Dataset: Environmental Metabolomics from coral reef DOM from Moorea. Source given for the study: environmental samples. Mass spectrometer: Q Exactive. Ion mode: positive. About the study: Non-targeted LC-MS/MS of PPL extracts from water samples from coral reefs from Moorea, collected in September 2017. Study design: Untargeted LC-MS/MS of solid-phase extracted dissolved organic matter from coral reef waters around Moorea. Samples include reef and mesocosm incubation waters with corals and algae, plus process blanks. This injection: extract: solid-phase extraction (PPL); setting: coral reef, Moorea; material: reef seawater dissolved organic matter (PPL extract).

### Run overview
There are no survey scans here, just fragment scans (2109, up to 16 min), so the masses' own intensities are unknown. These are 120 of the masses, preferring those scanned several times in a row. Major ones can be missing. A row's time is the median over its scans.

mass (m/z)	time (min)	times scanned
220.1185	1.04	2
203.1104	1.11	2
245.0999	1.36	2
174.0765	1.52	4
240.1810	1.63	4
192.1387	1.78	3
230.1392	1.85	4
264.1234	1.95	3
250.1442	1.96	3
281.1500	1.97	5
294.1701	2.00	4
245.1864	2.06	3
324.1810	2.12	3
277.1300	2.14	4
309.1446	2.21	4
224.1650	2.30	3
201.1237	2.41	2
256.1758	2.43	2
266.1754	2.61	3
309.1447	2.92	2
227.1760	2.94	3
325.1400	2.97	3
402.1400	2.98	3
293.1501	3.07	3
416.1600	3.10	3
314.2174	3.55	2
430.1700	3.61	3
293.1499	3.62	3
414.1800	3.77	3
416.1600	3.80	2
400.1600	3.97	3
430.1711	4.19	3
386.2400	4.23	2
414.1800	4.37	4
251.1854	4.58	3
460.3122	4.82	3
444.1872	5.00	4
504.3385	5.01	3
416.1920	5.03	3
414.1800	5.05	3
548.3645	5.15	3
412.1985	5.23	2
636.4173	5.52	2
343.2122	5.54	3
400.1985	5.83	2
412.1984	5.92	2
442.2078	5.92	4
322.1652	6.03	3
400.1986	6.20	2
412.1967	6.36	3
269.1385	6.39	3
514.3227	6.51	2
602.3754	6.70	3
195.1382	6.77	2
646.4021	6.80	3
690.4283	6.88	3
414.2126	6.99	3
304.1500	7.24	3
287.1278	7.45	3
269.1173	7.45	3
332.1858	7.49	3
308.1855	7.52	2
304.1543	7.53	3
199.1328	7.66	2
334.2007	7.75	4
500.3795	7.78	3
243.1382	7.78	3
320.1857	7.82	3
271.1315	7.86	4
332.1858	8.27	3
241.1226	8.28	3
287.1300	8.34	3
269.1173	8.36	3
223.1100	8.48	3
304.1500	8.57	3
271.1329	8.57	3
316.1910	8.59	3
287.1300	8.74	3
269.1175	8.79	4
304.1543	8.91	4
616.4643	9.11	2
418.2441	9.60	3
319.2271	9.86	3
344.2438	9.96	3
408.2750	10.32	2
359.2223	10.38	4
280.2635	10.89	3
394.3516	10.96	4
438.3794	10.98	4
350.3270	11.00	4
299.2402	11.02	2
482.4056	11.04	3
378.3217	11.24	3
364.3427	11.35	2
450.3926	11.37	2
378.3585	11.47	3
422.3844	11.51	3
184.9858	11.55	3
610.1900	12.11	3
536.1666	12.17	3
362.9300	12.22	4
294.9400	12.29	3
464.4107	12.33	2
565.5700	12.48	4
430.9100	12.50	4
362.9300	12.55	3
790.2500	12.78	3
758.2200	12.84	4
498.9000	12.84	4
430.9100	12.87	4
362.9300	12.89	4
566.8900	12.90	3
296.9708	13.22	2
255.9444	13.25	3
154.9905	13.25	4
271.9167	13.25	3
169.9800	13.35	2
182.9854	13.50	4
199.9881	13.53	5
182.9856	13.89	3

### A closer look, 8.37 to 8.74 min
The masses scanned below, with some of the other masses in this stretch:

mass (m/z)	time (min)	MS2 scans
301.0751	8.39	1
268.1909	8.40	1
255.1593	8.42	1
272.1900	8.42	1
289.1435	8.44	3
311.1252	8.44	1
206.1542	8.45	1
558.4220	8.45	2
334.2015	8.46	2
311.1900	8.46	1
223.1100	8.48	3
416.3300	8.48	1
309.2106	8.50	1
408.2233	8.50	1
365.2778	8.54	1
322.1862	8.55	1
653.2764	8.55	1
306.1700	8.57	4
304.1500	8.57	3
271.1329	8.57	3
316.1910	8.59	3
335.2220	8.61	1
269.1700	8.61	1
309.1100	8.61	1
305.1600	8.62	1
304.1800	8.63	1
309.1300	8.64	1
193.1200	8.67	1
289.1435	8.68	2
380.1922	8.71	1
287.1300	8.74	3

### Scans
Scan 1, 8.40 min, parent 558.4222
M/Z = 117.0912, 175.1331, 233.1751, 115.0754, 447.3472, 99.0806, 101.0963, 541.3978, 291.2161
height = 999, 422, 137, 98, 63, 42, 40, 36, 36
Fragment formulas: 233.1751 C12H25O4+, 175.1331 C9H19O3+, 117.0912 C6H13O2+, 115.0754 C6H11O2+. Tentatively PPG (9), CC(O)COC(C)COC(C)COC(C)COC(C)COC(C)COC(C)COC(C)COC(C)CO (C27H56O10, [M+NH4]+). Confidence 0.67. Likely class: Organooxygen compounds.
Chance of each structure for C27H56O10 [M+NH4]+: PPG (9), CC(O)COC(C)COC(C)COC(C)COC(C)COC(C)COC(C)COC(C)COC(C)CO 0.67; something else 0.33

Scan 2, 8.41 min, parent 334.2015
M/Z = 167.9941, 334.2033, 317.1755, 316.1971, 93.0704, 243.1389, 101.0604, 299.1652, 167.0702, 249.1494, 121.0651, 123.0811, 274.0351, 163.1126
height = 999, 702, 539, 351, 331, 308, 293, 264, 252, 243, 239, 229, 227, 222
Precursor loses NH3 to 317.1755, H2O + NH3 to 299.1652, C3H9NO2 to 243.1389. Ion C19H28NO4+, likely [M+NH4]+ of C19H24O4; structure open. Confidence 0.75.

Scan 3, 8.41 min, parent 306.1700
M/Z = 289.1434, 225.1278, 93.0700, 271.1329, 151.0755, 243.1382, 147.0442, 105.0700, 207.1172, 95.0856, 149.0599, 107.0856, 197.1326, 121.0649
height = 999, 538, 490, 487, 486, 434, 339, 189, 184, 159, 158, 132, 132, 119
Ion C17H24NO4+, likely [M+NH4]+ of C17H20O4; structure open. Confidence 0.99.

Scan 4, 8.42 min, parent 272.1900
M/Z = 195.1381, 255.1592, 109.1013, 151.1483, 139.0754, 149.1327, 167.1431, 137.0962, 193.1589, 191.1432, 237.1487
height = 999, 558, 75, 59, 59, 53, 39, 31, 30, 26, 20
Fragments with one fitting formula: 151.1483 C11H19+, 149.1327 C11H17+, 109.1013 C8H13+. No formula scored well. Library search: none.

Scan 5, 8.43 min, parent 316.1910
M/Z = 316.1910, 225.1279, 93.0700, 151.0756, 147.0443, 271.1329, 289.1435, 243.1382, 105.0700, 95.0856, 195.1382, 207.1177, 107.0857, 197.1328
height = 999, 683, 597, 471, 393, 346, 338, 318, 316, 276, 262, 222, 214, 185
Composition C19H26NO3+; not identified further. Confidence 0.99.

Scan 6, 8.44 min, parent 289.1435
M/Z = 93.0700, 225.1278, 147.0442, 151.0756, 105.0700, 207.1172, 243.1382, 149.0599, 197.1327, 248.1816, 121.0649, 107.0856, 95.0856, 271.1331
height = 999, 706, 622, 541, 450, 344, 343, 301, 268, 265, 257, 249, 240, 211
Composition C17H21O4+; not identified further. Confidence 1.00.

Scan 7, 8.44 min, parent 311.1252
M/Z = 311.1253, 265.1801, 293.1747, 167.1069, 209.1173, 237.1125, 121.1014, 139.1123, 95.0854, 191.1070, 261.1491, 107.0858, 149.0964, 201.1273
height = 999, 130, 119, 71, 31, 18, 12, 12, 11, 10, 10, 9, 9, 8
Fragments with one fitting formula: 167.1069 C10H15O2+, 139.1123 C9H15O+, 121.1014 C9H13+, 107.0858 C8H11+, 95.0854 C7H11+. No formula scored well. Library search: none.

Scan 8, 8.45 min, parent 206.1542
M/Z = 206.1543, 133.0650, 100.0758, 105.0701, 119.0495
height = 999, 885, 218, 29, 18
Peaks explained: 133.0650 C9H9O+, 100.0758 C5H10NO+. Ion C13H20NO+, likely [M+H]+ of C13H19NO; structure open. Confidence 0.99. Likely class: Benzene and substituted derivatives.

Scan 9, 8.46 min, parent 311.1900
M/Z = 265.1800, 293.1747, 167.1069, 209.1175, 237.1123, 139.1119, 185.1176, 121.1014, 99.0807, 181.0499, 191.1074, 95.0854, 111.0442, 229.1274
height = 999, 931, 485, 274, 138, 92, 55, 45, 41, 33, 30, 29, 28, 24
Fragments with one fitting formula: 139.1119 C9H15O+. No formula scored well. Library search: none.

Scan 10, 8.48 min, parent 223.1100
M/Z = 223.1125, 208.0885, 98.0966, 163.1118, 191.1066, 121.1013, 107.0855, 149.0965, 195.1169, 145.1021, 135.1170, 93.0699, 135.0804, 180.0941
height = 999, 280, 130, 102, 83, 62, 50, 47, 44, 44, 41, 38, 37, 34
Assigned ions: 195.1169 C15H15+, 135.0804 C9H11O+, 107.0855 C8H11+, 93.0699 C7H9+. Tentative composition C16H15O+. Confidence 0.70.

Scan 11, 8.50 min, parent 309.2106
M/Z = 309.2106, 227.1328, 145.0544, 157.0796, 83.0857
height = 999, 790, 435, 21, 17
Assigned product ions: 227.1328 C10H19N4S+, 145.0544 C4H9N4S+. Tentative composition C16H29N4S+. Confidence 0.68.
Chance of each structure for C16H28N4S [M+H]+: CN(C)c1nsc(N(C2CCCCC2)C2CCCCC2)n1 (in silico) 0.14; something else 0.86

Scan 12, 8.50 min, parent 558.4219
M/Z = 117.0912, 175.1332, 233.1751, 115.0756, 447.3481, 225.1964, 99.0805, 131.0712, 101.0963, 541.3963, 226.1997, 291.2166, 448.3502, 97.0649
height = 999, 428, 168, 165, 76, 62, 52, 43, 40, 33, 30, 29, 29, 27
Assigned ions: 233.1751 C12H25O4+, 175.1332 C9H19O3+, 131.0712 C6H11O3+, 117.0912 C6H13O2+, 115.0756 C6H11O2+, 99.0805 C6H11O+. Tentatively PPG (9), CC(O)COC(C)COC(C)COC(C)COC(C)COC(C)COC(C)COC(C)COC(C)CO (C27H56O10, [M+NH4]+). Confidence 0.67. Likely class: Organooxygen compounds.
Chance of each structure for C27H56O10 [M+NH4]+: PPG (9), CC(O)COC(C)COC(C)COC(C)COC(C)COC(C)COC(C)COC(C)COC(C)CO 0.67; something else 0.33

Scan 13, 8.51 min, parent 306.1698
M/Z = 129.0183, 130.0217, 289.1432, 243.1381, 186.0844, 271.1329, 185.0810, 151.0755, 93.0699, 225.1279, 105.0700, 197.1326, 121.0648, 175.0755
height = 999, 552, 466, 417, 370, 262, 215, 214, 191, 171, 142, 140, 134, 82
Precursor loses NH3 to 289.1432, H2O + NH3 to 271.1329. Ion C17H24NO4+, likely [M+NH4]+ of C17H20O4; structure open. This scan alone may not settle the call. Confidence 0.87.

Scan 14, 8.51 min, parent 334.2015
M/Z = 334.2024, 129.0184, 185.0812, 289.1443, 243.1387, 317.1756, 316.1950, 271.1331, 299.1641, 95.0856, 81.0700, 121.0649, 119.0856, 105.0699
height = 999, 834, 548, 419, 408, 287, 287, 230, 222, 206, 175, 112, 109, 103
Composition C19H28NO4+; not identified further. Confidence 0.98.

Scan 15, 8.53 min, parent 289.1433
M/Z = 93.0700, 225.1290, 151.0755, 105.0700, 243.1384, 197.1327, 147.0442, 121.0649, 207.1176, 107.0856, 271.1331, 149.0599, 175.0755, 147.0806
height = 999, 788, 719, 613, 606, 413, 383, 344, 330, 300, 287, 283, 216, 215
Composition C17H21O4+; not identified further. Confidence 1.00.

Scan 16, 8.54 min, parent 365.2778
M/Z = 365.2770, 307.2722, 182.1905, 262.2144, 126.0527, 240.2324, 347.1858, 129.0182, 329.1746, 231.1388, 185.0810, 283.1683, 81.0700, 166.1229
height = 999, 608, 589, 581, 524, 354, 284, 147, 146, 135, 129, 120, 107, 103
Tentatively Lauramidopropyl betaine, CCCCCCCCCCCC(=O)NCCC[N+](C)(C)CC(=O)[O-] or a related isomer (C19H38N2O3, [M+Na]+). This scan alone may not settle the call. Confidence 0.58.

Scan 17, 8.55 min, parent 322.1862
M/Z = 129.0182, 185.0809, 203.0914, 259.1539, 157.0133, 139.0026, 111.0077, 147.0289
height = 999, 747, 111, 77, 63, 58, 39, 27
Fragment formulas: 259.1539 C13H23O5+, 203.0914 C9H15O5+, 157.0133 C6H5O5+, 129.0182 C5H5O4+. Tentatively 1,3-Dibutyl citrate, CCCCOC(=O)CC(O)(CC(=O)OCCCC)C(=O)O or a related isomer (C14H24O7, [M+NH4]+). Confidence 0.51. Likely class: Carboxylic acids and derivatives.
Chance of each structure for C14H24O7 [M+NH4]+: 1,3-Dibutyl citrate, CCCCOC(=O)CC(O)(CC(=O)OCCCC)C(=O)O 0.28; 5-butoxy-3-butoxycarbonyl-3-hydroxy-5-oxopentanoic acid, CCCCOC(=O)CC(O)(CC(=O)O)C(=O)OCCCC 0.09; something else 0.63

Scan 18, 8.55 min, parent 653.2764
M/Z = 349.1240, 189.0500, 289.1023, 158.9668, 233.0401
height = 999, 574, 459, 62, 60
Candidate ion formulas, none certain: C29H50O12PS+ 0.68. If right, neutral C29H49O12PS, [M+H]+. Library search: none.

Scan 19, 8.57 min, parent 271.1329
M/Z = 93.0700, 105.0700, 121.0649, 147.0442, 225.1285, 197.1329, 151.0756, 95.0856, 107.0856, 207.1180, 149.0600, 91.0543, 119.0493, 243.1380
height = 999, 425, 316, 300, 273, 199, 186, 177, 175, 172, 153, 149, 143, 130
Assigned ions: 225.1285 C16H17O+, 197.1329 C15H17+, 147.0442 C9H7O2+, 121.0649 C8H9O+, 105.0700 C8H9+, 93.0700 C7H9+. Composition C17H19O3+; not identified further. Confidence 1.00.

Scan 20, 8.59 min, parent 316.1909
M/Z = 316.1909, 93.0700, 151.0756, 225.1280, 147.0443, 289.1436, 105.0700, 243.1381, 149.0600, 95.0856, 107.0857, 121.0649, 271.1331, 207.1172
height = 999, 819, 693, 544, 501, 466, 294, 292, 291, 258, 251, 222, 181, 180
Ion C19H26NO3+, likely [M+H]+ of C19H25NO3; structure open. Confidence 0.76.

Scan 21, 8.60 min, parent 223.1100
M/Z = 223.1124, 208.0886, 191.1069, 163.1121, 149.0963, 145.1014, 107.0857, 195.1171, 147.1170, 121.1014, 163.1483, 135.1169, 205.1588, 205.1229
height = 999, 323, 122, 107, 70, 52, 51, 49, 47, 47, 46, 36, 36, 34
Tentative composition C16H15O+.

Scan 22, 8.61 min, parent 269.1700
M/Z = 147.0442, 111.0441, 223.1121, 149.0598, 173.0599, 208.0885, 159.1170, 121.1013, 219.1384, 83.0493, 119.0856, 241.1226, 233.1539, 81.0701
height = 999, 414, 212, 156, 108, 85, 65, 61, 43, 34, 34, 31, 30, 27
Fragments with one fitting formula: 121.1013 C9H13+. No formula scored well. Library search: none.

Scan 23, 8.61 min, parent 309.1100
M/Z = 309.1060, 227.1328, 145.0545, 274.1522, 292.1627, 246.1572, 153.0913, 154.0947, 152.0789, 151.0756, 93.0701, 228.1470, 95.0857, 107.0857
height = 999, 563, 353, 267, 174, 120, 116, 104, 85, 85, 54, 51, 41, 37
Fragments with one fitting formula: 153.0913 C9H13O2+, 151.0756 C9H11O2+, 107.0857 C8H11+, 95.0857 C7H11+, 93.0701 C7H9+. No formula scored well. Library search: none.

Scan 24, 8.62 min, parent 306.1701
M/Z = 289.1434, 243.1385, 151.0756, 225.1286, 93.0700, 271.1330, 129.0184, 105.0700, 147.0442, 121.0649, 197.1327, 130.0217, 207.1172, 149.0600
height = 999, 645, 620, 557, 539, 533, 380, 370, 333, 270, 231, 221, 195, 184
Assigned ions: 289.1434 C17H21O4+, 243.1385 C16H19O2+, 151.0756 C9H11O2+. Ion C17H24NO4+, likely [M+NH4]+ of C17H20O4; structure open. Confidence 0.97.

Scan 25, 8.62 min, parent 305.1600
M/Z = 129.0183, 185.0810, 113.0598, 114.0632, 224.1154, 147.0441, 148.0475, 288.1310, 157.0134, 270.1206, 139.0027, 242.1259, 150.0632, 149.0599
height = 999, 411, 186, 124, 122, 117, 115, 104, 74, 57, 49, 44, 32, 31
Comes out with scan 17, and together they fit one molecule, C14H24O7, as [M+NH4]+ there and [M+H]+ here. Without that clue: Assigned ions: 185.0810 C9H13O4+, 157.0134 C6H5O5+, 147.0441 C9H7O2+, 129.0183 C5H5O4+, 113.0598 C6H9O2+. Tentatively 5-butoxy-3-butoxycarbonyl-3-hydroxy-5-oxopentanoic acid, CCCCOC(=O)CC(O)(CC(=O)O)C(=O)OCCCC or a related isomer (C14H24O7, [M+H]+). Confidence 0.52. Likely class: Carboxylic acids and derivatives.
Chance of each structure for C14H24O7 [M+H]+: 5-butoxy-3-butoxycarbonyl-3-hydroxy-5-oxopentanoic acid, CCCCOC(=O)CC(O)(CC(=O)O)C(=O)OCCCC 0.18; 1,3-Dibutyl citrate, CCCCOC(=O)CC(O)(CC(=O)OCCCC)C(=O)O 0.18; CCCCOC(=O)CC(O)(CC(=O)OCC)C(=O)OCC 0.03; something else 0.61

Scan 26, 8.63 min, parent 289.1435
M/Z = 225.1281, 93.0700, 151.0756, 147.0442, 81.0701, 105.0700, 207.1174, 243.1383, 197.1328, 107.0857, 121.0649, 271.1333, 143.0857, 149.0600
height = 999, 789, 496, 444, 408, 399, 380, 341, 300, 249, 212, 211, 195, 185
Fragments: 225.1281 C16H17O+, 93.0700 C7H9+. Composition C17H21O4+; not identified further. Confidence 1.00.

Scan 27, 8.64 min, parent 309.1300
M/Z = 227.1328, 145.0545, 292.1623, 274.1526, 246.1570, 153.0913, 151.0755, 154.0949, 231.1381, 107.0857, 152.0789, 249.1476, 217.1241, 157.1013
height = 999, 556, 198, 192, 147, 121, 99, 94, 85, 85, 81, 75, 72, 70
Tentative composition C14H22NaO6+. This scan alone may not settle the call.

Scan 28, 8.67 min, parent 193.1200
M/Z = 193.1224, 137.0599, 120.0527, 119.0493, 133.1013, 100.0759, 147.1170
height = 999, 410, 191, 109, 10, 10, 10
Peaks explained: 137.0599 C8H9O2+, 119.0493 C8H7O+. Ion C12H17O2+, likely [M+H]+ of C12H16O2; structure open. Confidence 0.75.

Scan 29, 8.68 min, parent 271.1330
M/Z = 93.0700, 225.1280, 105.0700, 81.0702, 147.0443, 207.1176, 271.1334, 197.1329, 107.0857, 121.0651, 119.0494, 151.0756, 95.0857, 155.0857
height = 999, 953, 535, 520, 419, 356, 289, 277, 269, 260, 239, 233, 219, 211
Assigned ions: 225.1280 C16H17O+, 93.0700 C7H9+. Composition C17H19O3+; not identified further. Confidence 1.00.

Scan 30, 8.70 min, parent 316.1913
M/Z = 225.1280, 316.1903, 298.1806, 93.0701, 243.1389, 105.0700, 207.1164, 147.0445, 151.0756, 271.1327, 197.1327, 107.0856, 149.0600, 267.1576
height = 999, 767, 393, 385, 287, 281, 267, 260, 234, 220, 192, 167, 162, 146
Ion C19H26NO3+, likely [M+H]+ of C19H25NO3; structure open. Confidence 0.75.

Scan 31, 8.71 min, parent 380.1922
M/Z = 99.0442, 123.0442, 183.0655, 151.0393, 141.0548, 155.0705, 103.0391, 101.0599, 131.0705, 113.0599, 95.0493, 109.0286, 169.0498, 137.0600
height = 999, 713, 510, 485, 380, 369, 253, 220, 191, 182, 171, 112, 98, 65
Ion C16H30NO9+, likely [M+NH4]+ of C16H26O9; structure open. Confidence 0.91.

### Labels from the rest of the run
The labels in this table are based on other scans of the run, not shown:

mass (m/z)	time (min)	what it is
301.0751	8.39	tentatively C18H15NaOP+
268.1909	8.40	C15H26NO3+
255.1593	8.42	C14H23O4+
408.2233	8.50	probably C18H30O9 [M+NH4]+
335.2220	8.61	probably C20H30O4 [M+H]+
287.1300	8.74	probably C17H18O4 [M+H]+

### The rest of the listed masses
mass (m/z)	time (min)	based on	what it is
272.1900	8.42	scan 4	unknown
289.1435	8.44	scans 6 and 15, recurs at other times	C17H21O4+ (perhaps background, or a peak's tail)
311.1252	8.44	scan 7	unknown
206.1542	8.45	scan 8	probably C13H19NO [M+H]+
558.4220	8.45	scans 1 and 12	tentatively PPG (9), C27H56O10 [M+NH4]+, usually a lab contaminant
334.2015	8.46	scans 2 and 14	probably C19H24O4 [M+NH4]+
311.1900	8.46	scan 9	unknown
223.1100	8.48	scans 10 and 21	tentatively C16H15O+
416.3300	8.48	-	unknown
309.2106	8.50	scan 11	tentatively C16H29N4S+
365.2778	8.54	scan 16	tentatively Lauramidopropyl betaine or an isomer, C19H38N2O3 [M+Na]+, usually a lab contaminant
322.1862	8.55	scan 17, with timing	tentatively 1,3-Dibutyl citrate or an isomer, C14H24O7 [M+NH4]+, usually a lab contaminant, though it may just be [M+NH4]+ of the molecule that gives 305.1600 (C14H24O7)
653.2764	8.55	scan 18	unknown
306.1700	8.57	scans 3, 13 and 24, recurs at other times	probably C17H20O4 [M+NH4]+ (perhaps background, or a peak's tail)
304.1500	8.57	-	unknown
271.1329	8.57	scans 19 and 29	C17H19O3+
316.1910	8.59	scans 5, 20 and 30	probably C19H25NO3 [M+H]+
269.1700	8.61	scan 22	unknown
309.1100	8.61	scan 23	unknown
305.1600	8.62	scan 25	tentatively 5-butoxy-3-butoxycarbonyl-3-hydroxy-5-oxopentanoic acid or an isomer, C14H24O7 [M+H]+
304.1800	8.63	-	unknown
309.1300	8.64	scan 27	tentatively C14H22NaO6+
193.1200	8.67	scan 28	probably C12H16O2 [M+H]+
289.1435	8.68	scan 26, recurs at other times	C17H21O4+ (perhaps background, or a peak's tail)
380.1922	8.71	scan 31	probably C16H26O9 [M+NH4]+